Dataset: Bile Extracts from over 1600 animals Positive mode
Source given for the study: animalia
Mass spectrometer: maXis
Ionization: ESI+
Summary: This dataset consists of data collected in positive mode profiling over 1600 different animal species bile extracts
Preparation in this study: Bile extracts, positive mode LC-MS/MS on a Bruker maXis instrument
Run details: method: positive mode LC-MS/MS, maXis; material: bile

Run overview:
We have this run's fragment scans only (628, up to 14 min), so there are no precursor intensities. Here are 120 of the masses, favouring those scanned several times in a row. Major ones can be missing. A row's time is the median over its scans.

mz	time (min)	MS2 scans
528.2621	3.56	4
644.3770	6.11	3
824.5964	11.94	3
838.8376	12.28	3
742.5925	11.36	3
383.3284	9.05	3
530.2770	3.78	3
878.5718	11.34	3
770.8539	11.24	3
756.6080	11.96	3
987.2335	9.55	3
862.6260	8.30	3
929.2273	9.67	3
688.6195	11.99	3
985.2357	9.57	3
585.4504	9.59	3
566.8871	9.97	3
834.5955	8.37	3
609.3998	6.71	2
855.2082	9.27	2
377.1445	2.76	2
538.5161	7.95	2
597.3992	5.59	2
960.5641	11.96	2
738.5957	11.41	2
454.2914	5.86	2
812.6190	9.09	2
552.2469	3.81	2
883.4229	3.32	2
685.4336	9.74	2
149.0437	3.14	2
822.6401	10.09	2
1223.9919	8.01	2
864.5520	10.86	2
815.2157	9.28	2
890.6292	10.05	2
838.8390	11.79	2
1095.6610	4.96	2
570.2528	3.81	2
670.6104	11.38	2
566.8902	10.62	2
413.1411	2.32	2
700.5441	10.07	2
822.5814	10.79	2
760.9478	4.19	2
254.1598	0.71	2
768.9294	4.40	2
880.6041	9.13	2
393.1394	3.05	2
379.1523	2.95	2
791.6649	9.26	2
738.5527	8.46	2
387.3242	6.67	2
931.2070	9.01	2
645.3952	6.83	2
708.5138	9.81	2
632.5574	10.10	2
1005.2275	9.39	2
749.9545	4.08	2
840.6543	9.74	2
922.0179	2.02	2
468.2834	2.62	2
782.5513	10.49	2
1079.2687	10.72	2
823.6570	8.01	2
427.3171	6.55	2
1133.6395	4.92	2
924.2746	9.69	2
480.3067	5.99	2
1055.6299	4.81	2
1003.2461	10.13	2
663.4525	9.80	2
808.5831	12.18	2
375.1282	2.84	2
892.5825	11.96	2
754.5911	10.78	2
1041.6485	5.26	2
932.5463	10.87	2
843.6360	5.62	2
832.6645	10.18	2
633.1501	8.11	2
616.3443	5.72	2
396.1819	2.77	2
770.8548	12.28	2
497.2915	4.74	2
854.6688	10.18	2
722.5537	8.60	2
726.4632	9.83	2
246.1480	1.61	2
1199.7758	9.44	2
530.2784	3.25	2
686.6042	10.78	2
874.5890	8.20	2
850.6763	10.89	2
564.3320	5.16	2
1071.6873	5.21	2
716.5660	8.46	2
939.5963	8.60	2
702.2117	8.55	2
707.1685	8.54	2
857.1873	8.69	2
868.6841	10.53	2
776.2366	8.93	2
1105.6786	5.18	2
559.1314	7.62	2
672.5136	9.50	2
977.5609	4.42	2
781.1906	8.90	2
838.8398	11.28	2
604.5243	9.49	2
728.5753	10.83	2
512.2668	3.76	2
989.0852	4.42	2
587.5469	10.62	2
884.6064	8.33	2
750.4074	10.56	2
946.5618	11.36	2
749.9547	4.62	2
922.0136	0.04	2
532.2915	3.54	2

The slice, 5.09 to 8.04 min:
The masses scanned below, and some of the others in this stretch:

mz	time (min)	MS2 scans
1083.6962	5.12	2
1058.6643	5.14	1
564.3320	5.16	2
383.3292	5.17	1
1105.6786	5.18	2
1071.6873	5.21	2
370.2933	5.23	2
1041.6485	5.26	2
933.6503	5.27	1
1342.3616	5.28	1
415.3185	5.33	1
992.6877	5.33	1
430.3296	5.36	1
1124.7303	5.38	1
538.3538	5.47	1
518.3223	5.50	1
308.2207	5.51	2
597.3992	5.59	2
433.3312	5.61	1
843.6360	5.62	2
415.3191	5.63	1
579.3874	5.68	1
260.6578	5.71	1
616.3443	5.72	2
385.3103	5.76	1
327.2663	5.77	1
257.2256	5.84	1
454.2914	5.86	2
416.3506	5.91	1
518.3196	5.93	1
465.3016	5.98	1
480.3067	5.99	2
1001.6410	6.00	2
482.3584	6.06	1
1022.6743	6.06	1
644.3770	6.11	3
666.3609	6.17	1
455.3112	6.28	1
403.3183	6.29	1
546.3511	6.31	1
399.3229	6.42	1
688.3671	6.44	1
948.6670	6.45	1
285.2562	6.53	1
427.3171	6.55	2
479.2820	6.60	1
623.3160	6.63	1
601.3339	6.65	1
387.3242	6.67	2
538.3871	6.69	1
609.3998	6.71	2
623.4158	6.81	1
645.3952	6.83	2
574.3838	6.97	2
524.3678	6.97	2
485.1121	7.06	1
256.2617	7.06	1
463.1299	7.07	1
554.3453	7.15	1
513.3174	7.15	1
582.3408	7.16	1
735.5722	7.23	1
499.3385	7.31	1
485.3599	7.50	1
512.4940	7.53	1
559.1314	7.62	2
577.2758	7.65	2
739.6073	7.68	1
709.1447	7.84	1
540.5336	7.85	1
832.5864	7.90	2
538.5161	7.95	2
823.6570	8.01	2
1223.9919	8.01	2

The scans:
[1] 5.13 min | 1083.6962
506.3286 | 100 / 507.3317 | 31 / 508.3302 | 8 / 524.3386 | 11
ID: Composition C58H103N2O12S2+; not identified further. (p = 0.94) Class: Steroids and steroid derivatives.

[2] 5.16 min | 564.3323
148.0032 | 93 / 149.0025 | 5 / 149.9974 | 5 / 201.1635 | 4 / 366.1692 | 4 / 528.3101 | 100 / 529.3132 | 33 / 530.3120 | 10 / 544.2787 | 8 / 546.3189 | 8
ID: Level 3: related to the [M+Na]+ ion of Taurodeoxycholic acid, CC(CCC(=O)NCCS(=O)(=O)O)C1CCC2C3CCC4CC(O)CCC4(C)C3CC(O)C12C, with +C3H6 (+42.0470 Da). Ion C29H51NNaO6S+, neutral C29H51NO6S. The scaffold is a hypothesis.
Assigned peaks: 149.0025 = C6H6NaOS+; 149.9974 = C5H5NNaOS+; 546.3189 = C29H49NNaO5S+ loss of H2O

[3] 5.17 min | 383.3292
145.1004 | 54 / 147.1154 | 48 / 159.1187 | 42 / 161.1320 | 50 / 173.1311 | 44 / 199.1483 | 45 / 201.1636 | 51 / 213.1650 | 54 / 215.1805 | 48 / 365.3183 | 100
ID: Ion C27H43O+, likely [M+H-2H2O]+ of C27H46O3; structure open. (p = 0.89). Class: Steroids and steroid derivatives.
Assigned peaks: 145.1004 = C11H13+; 147.1154 = C11H15+; 161.1320 = C12H17+; 173.1311 = C13H17+; 199.1483 = C15H19+; 201.1636 = C15H21+; 365.3183 = C27H41+ loss of H2O

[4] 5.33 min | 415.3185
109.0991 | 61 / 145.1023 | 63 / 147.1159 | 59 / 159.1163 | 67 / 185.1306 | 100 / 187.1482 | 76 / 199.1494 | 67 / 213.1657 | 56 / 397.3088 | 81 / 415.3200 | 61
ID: Level 3: related to the [M+H-2H2O]+ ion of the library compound, CC(CCCO)C1CCC2C3C(O)CC4CC(O)CCC4(C)C3CC(O)C12C, with +C3H4O (+56.0262 Da). Ion formula C27H43O3+. The formula is firmer than the structure.
Assigned peaks: 147.1159 = C11H15+; 159.1163 = C12H15+; 185.1306 = C14H17+; 187.1482 = C14H19+; 397.3088 = C27H41O2+ loss of H2O; 415.3200 = C27H43O3+ (precursor)

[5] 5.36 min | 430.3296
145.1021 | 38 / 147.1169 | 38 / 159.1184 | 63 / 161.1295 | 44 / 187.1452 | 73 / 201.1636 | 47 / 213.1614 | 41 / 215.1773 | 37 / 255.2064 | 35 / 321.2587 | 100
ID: Composition C27H44NO3+; not identified further.

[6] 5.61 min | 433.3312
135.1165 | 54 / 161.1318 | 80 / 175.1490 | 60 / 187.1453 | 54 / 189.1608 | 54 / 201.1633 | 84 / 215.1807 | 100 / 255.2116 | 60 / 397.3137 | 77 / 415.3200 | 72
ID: C27H46O5, [M+H-H2O]+, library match (level 2). SMILES CC(CCC(O)C(C)C(=O)O)C1CCC2C3C(O)CC4CC(O)CCC4(C)C3CCC12C.
Assigned peaks: 135.1165 = C10H15+; 161.1318 = C12H17+; 201.1633 = C15H21+; 255.2116 = C19H27+; 415.3200 = C27H43O3+ loss of H2O

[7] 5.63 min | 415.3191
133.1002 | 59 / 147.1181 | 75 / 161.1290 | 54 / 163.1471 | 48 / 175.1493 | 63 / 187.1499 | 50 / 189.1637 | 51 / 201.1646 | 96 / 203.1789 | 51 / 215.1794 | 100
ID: Appears at about the same time as scan 6, and together they fit one molecule, C27H46O5, as [M+H-H2O]+ there and [M+H-2H2O]+ here. The ion is then C27H43O3+.
Assigned peaks: 133.1002 = C10H13+; 163.1471 = C12H19+; 189.1637 = C14H21+; 201.1646 = C15H21+; 203.1789 = C15H23+; 215.1794 = C16H23+

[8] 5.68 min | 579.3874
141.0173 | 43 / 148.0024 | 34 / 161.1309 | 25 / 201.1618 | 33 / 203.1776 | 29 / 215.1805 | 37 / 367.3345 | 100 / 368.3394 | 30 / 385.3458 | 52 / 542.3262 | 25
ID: Composition C33H55O8+; not identified further. (p = 0.91).
Assigned peaks: 141.0173 = C6H5O4+; 161.1309 = C12H17+; 201.1618 = C15H21+; 203.1776 = C15H23+; 367.3345 = C27H43+; 385.3458 = C27H45O+

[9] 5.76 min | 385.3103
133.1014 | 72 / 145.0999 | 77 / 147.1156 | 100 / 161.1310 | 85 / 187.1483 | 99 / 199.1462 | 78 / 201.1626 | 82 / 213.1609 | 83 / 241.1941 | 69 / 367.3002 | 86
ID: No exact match. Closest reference: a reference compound, CC(CCCO)C1CCC2C3CCC4=CC(=O)CCC4(C)C3CCC12C ([M+H-H2O]+ 341.2839), shifted by +44.0262 (+C2H4O). That gives C26H41O2+. The scaffold is a hypothesis.
Assigned peaks: 133.1014 = C10H13+; 145.0999 = C11H13+; 147.1156 = C11H15+; 161.1310 = C12H17+; 187.1483 = C14H19+; 199.1462 = C15H19+; 201.1626 = C15H21+; 241.1941 = C18H25+; 367.3002 = C26H39O+ loss of H2O

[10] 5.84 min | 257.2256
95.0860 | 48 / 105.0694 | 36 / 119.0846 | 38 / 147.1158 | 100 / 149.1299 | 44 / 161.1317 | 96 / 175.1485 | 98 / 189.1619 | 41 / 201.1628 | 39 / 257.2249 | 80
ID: Composition C19H29+; not identified further. (p = 1.00).
Candidates, with the chance of each: Androstane-3,17-diol, CC12CCC3C(CCC4CC(O)CCC43C)C1CCC2O as [M+H-2H2O]+: 0.16; CC12CCCC1C1CC=C3CC(O)CCC3(C)C1CC2 as [M+H-H2O]+: 0.09; CC12CCCC=C1CCC1C2CCC2(C)C(O)CCC12 as [M+H-H2O]+: 0.09; other: 0.66
Assigned peaks: 95.0860 = C7H11+; 105.0694 = C8H9+; 119.0846 = C9H11+; 147.1158 = C11H15+; 161.1317 = C12H17+ loss of C7H12; 175.1485 = C13H19+ loss of C6H10; 189.1619 = C14H21+ loss of C5H8; 201.1628 = C15H21+ loss of C4H8; 257.2249 = C19H29+ (precursor)

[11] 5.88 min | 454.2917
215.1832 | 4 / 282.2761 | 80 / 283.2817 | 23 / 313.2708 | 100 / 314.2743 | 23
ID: Lipid: LPE 16:0 (C21H44NO7P, [M+H]+).
Assigned peaks: 282.2761 = C18H36NO+; 313.2708 = C19H37O3+

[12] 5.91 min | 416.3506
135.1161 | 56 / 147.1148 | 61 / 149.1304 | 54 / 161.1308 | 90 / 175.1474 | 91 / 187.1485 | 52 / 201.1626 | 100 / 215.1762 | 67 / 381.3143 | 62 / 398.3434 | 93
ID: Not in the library, but it fragments like 22,26-Imino-5alpha-cholestan-3beta-ol (CC1CCC(C(C)C2CCC3C4CCC5CC(O)CCC5(C)C4CCC23C)NC1) offset by +13.9793 = +O -H2. So [M+H]+ of C27H45NO2. The formula is firmer than the structure.
Assigned peaks: 135.1161 = C10H15+; 161.1308 = C12H17+; 175.1474 = C13H19+; 187.1485 = C14H19+; 201.1626 = C15H21+; 381.3143 = C27H41O+ loss of H2O + NH3; 398.3434 = C27H44NO+ loss of H2O

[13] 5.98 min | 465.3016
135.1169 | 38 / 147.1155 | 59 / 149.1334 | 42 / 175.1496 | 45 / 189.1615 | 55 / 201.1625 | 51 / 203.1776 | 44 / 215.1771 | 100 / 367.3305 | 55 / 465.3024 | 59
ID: Composition C27H45O4S+; not identified further. (p = 0.98).
Assigned peaks: 135.1169 = C10H15+; 147.1155 = C11H15+; 175.1496 = C10H23S+; 189.1615 = C14H21+; 201.1625 = C15H21+; 203.1776 = C15H23+; 215.1771 = C16H23+; 465.3024 = C27H45O4S+ (precursor)

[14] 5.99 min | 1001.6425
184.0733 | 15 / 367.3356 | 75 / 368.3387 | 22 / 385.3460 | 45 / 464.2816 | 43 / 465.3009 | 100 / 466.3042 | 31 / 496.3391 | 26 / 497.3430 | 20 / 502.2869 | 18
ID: Best ion formula, uncertain: C54H97O12S2+. (p = 0.77).
Candidates for C27H48O6S [2M+H]+, with the chance of each: CC(C)C(CCC(C)C1CCC2C3C(O)CC4CC(O)CCC4(C)C3CCC12C)OS(=O)(=O)O: 0.10; CC(CCCC(C)C1CCC2C3C(O)CC4CC(O)CCC4(C)C3CCC12C)COS(=O)(=O)O (in silico): 0.07; other: 0.83

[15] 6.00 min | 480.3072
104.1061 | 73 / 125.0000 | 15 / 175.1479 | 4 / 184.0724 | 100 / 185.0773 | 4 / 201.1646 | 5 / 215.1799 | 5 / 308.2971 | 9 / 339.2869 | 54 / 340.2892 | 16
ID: Composition C23H47NO7P+; not identified further. (p = 1.00).
Assigned peaks: 104.1061 = C5H14NO+; 125.0000 = C2H6O4P+; 175.1479 = C13H19+; 184.0724 = C5H15NO4P+; 201.1646 = C15H21+; 215.1799 = C16H23+; 339.2869 = C21H39O3+

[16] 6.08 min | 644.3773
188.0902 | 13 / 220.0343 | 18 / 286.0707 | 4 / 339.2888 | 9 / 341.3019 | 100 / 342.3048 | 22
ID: Composition C29H59NO12P+; not identified further. (p = 0.99). Class: Glycerophospholipids.
Assigned peaks: 188.0902 = C8H14NO4+; 220.0343 = C7H11NO5P+; 286.0707 = C15H12NO5+; 339.2888 = C21H39O3+; 341.3019 = C21H41O3+

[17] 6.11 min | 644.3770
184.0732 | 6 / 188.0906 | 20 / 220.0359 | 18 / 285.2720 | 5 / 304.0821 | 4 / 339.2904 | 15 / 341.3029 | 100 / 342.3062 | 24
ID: Composition C29H59NO12P+; not identified further. (p = 0.99).
Assigned peaks: 184.0732 = C5H15NO4P+; 188.0906 = C8H14NO4+; 220.0359 = C7H11NO5P+; 304.0821 = C15H14NO6+; 341.3029 = C21H41O3+

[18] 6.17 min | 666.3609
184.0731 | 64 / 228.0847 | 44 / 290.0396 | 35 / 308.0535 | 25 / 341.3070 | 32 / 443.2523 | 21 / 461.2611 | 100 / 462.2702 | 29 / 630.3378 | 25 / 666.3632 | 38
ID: Ion C29H58NNaO12P+, likely [M+Na]+ of C29H58NO12P; structure open. (p = 0.94).
Candidates for C29H58NO12P [M+Na]+, with the chance of each: CCCCCCCCCCCCCCCCCC(=O)OCC(O)COP(=O)(O)OCCNCC1(O)OCC(O)C(O)C1O: 0.11; CCCCCCCCCCCCCCCCCC(=O)OCC(O)COP(=O)(O)OCCNC1OC(CO)C(O)C(O)C1O (in silico): 0.05; CCCCCCCCCCCCCCCCCC(=O)OC(CO)COP(=O)(O)OCCNCC1(O)OCC(O)C(O)C1O: 0.04; other: 0.80
Assigned peaks: 443.2523 = C21H41NaO6P+; 666.3632 = C29H58NNaO12P+ (precursor)

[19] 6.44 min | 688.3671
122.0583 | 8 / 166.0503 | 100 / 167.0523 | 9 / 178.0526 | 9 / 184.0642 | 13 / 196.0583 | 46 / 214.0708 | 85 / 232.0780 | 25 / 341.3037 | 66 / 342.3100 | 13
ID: Formula candidates: C32H59NNaO11S+, score 0.11. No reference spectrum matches.

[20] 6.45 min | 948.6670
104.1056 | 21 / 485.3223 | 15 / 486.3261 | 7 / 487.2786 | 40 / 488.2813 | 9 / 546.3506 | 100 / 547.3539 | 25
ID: Best ion formula, uncertain: C46H100N3O12P2+. Another ion of the same compound would help confirm this. (p = 0.69).
Assigned peaks: 104.1056 = C5H14NO+

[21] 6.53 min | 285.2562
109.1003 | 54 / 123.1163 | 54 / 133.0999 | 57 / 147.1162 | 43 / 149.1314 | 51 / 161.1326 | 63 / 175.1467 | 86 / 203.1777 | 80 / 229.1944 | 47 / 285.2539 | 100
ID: Composition C21H33+; not identified further. (p = 1.00).
Assigned peaks: 109.1003 = C8H13+; 123.1163 = C9H15+; 133.0999 = C10H13+; 147.1162 = C11H15+; 149.1314 = C11H17+; 161.1326 = C12H17+; 175.1467 = C13H19+; 203.1777 = C15H23+ loss of C6H10; 229.1944 = C17H25+ loss of C4H8; 285.2539 = C21H33+ (precursor)

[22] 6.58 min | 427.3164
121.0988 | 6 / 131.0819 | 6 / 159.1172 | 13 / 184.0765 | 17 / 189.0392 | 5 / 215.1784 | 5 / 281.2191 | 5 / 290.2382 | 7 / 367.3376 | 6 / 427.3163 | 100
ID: Low-mass fragments fit 159.1172 C12H15+. Formula: undetermined. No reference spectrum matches.

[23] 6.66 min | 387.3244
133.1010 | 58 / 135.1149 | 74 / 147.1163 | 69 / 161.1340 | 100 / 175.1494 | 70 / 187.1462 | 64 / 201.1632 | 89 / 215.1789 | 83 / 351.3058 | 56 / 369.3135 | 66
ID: Composition C26H43O2+; not identified further. (p = 0.96). Class: Steroids and steroid derivatives. A better scan would help confirm this.
Candidates, with the chance of each: CC(O)C(O)CCC(C)C1CCC2C3C(O)CC4CC(O)CCC4(C)C3CCC12C as [M+H-2H2O]+ (in silico): 0.05; CC(=O)C(C)CC(C)C1CCC2C3C(O)CC4CC(O)CCC4(C)C3CCC12C as [M+H-H2O]+: 0.04; CC(CCC(O)CCO)C1CCC2C3C(O)CC4CC(O)CCC4(C)C3CCC12C as [M+H-2H2O]+ (in silico): 0.04; other: 0.87
Assigned peaks: 133.1010 = C10H13+; 147.1163 = C11H15+; 187.1462 = C14H19+; 201.1632 = C15H21+; 215.1789 = C16H23+; 351.3058 = C26H39+ loss of 2 H2O; 369.3135 = C26H41O+ loss of H2O

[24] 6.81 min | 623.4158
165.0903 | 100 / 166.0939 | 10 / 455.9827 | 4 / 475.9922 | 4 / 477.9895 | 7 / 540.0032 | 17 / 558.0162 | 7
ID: Ion C35H59O9+, likely [M+H]+ of C35H58O9; structure open. (p = 0.92).
Assigned peaks: 165.0903 = C10H13O2+

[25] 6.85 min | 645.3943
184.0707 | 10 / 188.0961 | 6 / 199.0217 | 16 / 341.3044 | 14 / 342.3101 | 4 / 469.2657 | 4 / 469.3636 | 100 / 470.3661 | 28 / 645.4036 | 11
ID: Elutes with scan 24, and the two masses fit one molecule, C35H58O9, as [M+H]+ there and [M+Na]+ here. So this ion is probably C35H58NaO9+.
Assigned peaks: 341.3044 = C21H41O3+; 469.3636 = C29H50NaO3+

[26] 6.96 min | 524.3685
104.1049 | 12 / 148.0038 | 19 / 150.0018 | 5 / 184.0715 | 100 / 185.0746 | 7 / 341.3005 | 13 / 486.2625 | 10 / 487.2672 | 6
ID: Composition C26H55NO7P+; not identified further. (p = 0.98). Class: Glycerophospholipids. A better scan would help confirm this.
Assigned peaks: 184.0715 = C5H15NO4P+

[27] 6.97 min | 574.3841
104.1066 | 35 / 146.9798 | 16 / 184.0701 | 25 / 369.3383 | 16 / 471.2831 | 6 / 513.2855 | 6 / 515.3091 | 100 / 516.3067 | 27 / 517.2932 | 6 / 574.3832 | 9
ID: Ion C28H58NNaO7P+, likely [M+Na]+ of C28H58NO7P; structure open. (p = 0.92).
Assigned peaks: 104.1066 = C5H14NO+; 471.2831 = C23H45NaO6P+; 515.3091 = C25H49NaO7P+ loss of C3H9N; 516.3067 = C24H48NNaO7P+ loss of C4H10; 574.3832 = C28H58NNaO7P+ (precursor)

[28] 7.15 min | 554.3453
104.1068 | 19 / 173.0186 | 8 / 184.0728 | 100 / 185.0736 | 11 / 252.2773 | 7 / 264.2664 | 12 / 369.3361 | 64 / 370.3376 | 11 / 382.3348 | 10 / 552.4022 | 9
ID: Best ion formula, uncertain: C26H53NO9P+. (p = 0.54).
Assigned peaks: 104.1068 = C5H14NO+; 184.0728 = C5H15NO4P+; 264.2664 = C18H34N+; 369.3361 = C23H45O3+

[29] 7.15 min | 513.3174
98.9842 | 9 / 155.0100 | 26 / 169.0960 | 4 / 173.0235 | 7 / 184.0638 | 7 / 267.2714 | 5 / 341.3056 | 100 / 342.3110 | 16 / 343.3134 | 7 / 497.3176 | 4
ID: Likely the lipid LPG 18:0 (C24H49O9P, [M+H]+). (p = 0.72).
Assigned peaks: 98.9842 = H4O4P+; 155.0100 = C3H8O5P+; 341.3056 = C21H41O3+

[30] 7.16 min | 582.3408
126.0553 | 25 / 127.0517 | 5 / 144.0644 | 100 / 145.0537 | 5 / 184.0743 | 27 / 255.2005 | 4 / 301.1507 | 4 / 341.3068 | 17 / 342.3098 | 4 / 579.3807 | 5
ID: Low-mass fragments fit 126.0553 C6H8NO2+. Formula candidates: C31H52NO7S+, score 0.12. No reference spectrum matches.

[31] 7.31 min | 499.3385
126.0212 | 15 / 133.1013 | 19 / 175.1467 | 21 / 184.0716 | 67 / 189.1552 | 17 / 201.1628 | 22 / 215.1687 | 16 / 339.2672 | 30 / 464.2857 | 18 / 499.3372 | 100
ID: Low-mass fragments fit 133.1013 C10H13+. Formula: undetermined. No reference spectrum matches.

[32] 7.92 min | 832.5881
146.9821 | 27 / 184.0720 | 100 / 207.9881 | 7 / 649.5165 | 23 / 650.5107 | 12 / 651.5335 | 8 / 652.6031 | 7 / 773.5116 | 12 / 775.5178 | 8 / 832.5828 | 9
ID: Best ion formula, uncertain: C46H84NNaO8P+. (p = 0.61).
Assigned peaks: 146.9821 = C2H5NaO4P+; 773.5116 = C43H75NaO8P+ loss of C3H9N; 775.5178 = C43H77NaO8P+ loss of C3H7N; 832.5828 = C46H84NNaO8P+ (precursor)

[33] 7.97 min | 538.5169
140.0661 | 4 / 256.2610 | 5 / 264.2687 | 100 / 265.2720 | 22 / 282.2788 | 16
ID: Level 3: Cer 18:1;O2/16:0 | C34H67NO3 | [M+H]+.
Assigned peaks: 256.2610 = C16H34NO+; 264.2687 = C18H34N+; 282.2788 = C18H36NO+

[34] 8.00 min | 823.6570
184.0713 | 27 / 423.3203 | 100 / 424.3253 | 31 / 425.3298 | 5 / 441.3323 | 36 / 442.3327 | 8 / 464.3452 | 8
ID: Composition C54H88NaO4+; not identified further. (p = 0.94).
Assigned peaks: 423.3203 = C27H44NaO2+

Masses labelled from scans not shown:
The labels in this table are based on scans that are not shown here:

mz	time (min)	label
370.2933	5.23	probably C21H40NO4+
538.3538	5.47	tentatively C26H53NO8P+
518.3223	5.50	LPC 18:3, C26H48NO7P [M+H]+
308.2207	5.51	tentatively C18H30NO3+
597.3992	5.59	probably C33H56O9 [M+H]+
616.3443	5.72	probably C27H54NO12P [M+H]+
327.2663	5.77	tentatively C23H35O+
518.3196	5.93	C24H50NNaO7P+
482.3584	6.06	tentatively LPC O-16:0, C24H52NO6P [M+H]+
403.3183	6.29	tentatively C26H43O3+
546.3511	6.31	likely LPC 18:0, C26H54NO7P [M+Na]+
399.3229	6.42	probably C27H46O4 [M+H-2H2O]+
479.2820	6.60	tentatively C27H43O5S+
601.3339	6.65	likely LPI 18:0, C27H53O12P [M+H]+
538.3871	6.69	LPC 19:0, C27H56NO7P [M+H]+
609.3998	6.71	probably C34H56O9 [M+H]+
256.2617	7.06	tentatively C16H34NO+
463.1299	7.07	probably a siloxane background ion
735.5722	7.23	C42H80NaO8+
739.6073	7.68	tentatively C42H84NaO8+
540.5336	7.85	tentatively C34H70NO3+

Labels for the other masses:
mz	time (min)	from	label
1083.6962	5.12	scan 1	C58H103N2O12S2+
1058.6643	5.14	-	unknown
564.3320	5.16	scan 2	probably C29H51NO6S [M+Na]+
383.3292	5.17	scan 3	probably C27H46O3 [M+H-2H2O]+
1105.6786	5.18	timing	probably [2M+Na]+ of the molecule that gives 564.3320 (C29H51NO6S)
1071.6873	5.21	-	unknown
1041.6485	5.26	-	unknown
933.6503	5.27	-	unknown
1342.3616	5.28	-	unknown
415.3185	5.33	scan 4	C27H43O3+
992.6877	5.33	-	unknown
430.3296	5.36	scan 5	probably C27H44NO3+
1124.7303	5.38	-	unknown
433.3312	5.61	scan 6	putatively CC(CCC(O)C(C)C(=O)O)C1CCC2C3C(O)CC4CC(O)CCC4(C)C3CCC12C, C27H46O5 [M+H-H2O]+
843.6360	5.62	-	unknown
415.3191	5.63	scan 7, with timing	probably [M+H-2H2O]+ of the molecule that gives 433.3312 (C27H46O5)
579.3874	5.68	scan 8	C33H55O8+
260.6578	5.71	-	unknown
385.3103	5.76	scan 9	C26H41O2+
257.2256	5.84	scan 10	C19H29+
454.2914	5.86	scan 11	LPE 16:0, C21H44NO7P [M+H]+
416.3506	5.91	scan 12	probably C27H45NO2 [M+H]+
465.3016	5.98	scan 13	C27H45O4S+
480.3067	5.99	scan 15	C23H47NO7P+
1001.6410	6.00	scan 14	tentatively C54H97O12S2+
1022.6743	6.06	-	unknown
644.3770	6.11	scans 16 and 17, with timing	probably [M+H]+ of the molecule that gives 666.3609 (C29H58NO12P)
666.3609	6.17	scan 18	probably C29H58NO12P [M+Na]+
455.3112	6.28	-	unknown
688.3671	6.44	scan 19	unknown
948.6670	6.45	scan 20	tentatively C46H100N3O12P2+
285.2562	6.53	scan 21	C21H33+
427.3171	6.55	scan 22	unknown
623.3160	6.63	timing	probably [M+Na]+ of the molecule that gives 601.3339 (likely LPI 18:0)
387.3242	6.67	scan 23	probably C26H43O2+
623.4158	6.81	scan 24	probably C35H58O9 [M+H]+
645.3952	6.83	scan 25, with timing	probably [M+Na]+ of the molecule that gives 623.4158 (C35H58O9)
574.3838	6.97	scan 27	probably C28H58NO7P [M+Na]+
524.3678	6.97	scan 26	probably C26H55NO7P+
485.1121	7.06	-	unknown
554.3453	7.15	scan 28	tentatively C26H53NO9P+
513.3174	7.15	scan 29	likely LPG 18:0, C24H49O9P [M+H]+
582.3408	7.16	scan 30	unknown
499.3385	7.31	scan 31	unknown
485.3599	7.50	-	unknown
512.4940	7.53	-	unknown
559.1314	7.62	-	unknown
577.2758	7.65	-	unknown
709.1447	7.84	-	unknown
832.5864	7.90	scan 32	tentatively C46H84NNaO8P+
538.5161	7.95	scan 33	Cer 18:1;O2/16:0, C34H67NO3 [M+H]+
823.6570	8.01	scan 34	C54H88NaO4+
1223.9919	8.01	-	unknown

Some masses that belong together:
- At 5.16 min, 2 masses probably come from one molecule, C29H51NO6S: 564.3320 [M+Na]+ and 1105.6786 [2M+Na]+.
- At 5.61 min, 2 masses probably come from one molecule, putatively CC(CCC(O)C(C)C(=O)O)C1CCC2C3C(O)CC4CC(O)CCC4(C)C3CCC12C (C27H46O5): 433.3312 [M+H-H2O]+ and 415.3191 [M+H-2H2O]+.
- At 6.17 min, 2 masses probably come from one molecule, C29H58NO12P: 666.3609 [M+Na]+ and 644.3770 [M+H]+.
- At 6.65 min, 2 masses probably come from one molecule, likely LPI 18:0 (C27H53O12P): 601.3339 [M+H]+ and 623.3160 [M+Na]+.
- At 6.81 min, 2 masses probably come from one molecule, C35H58O9: 623.4158 [M+H]+ and 645.3952 [M+Na]+.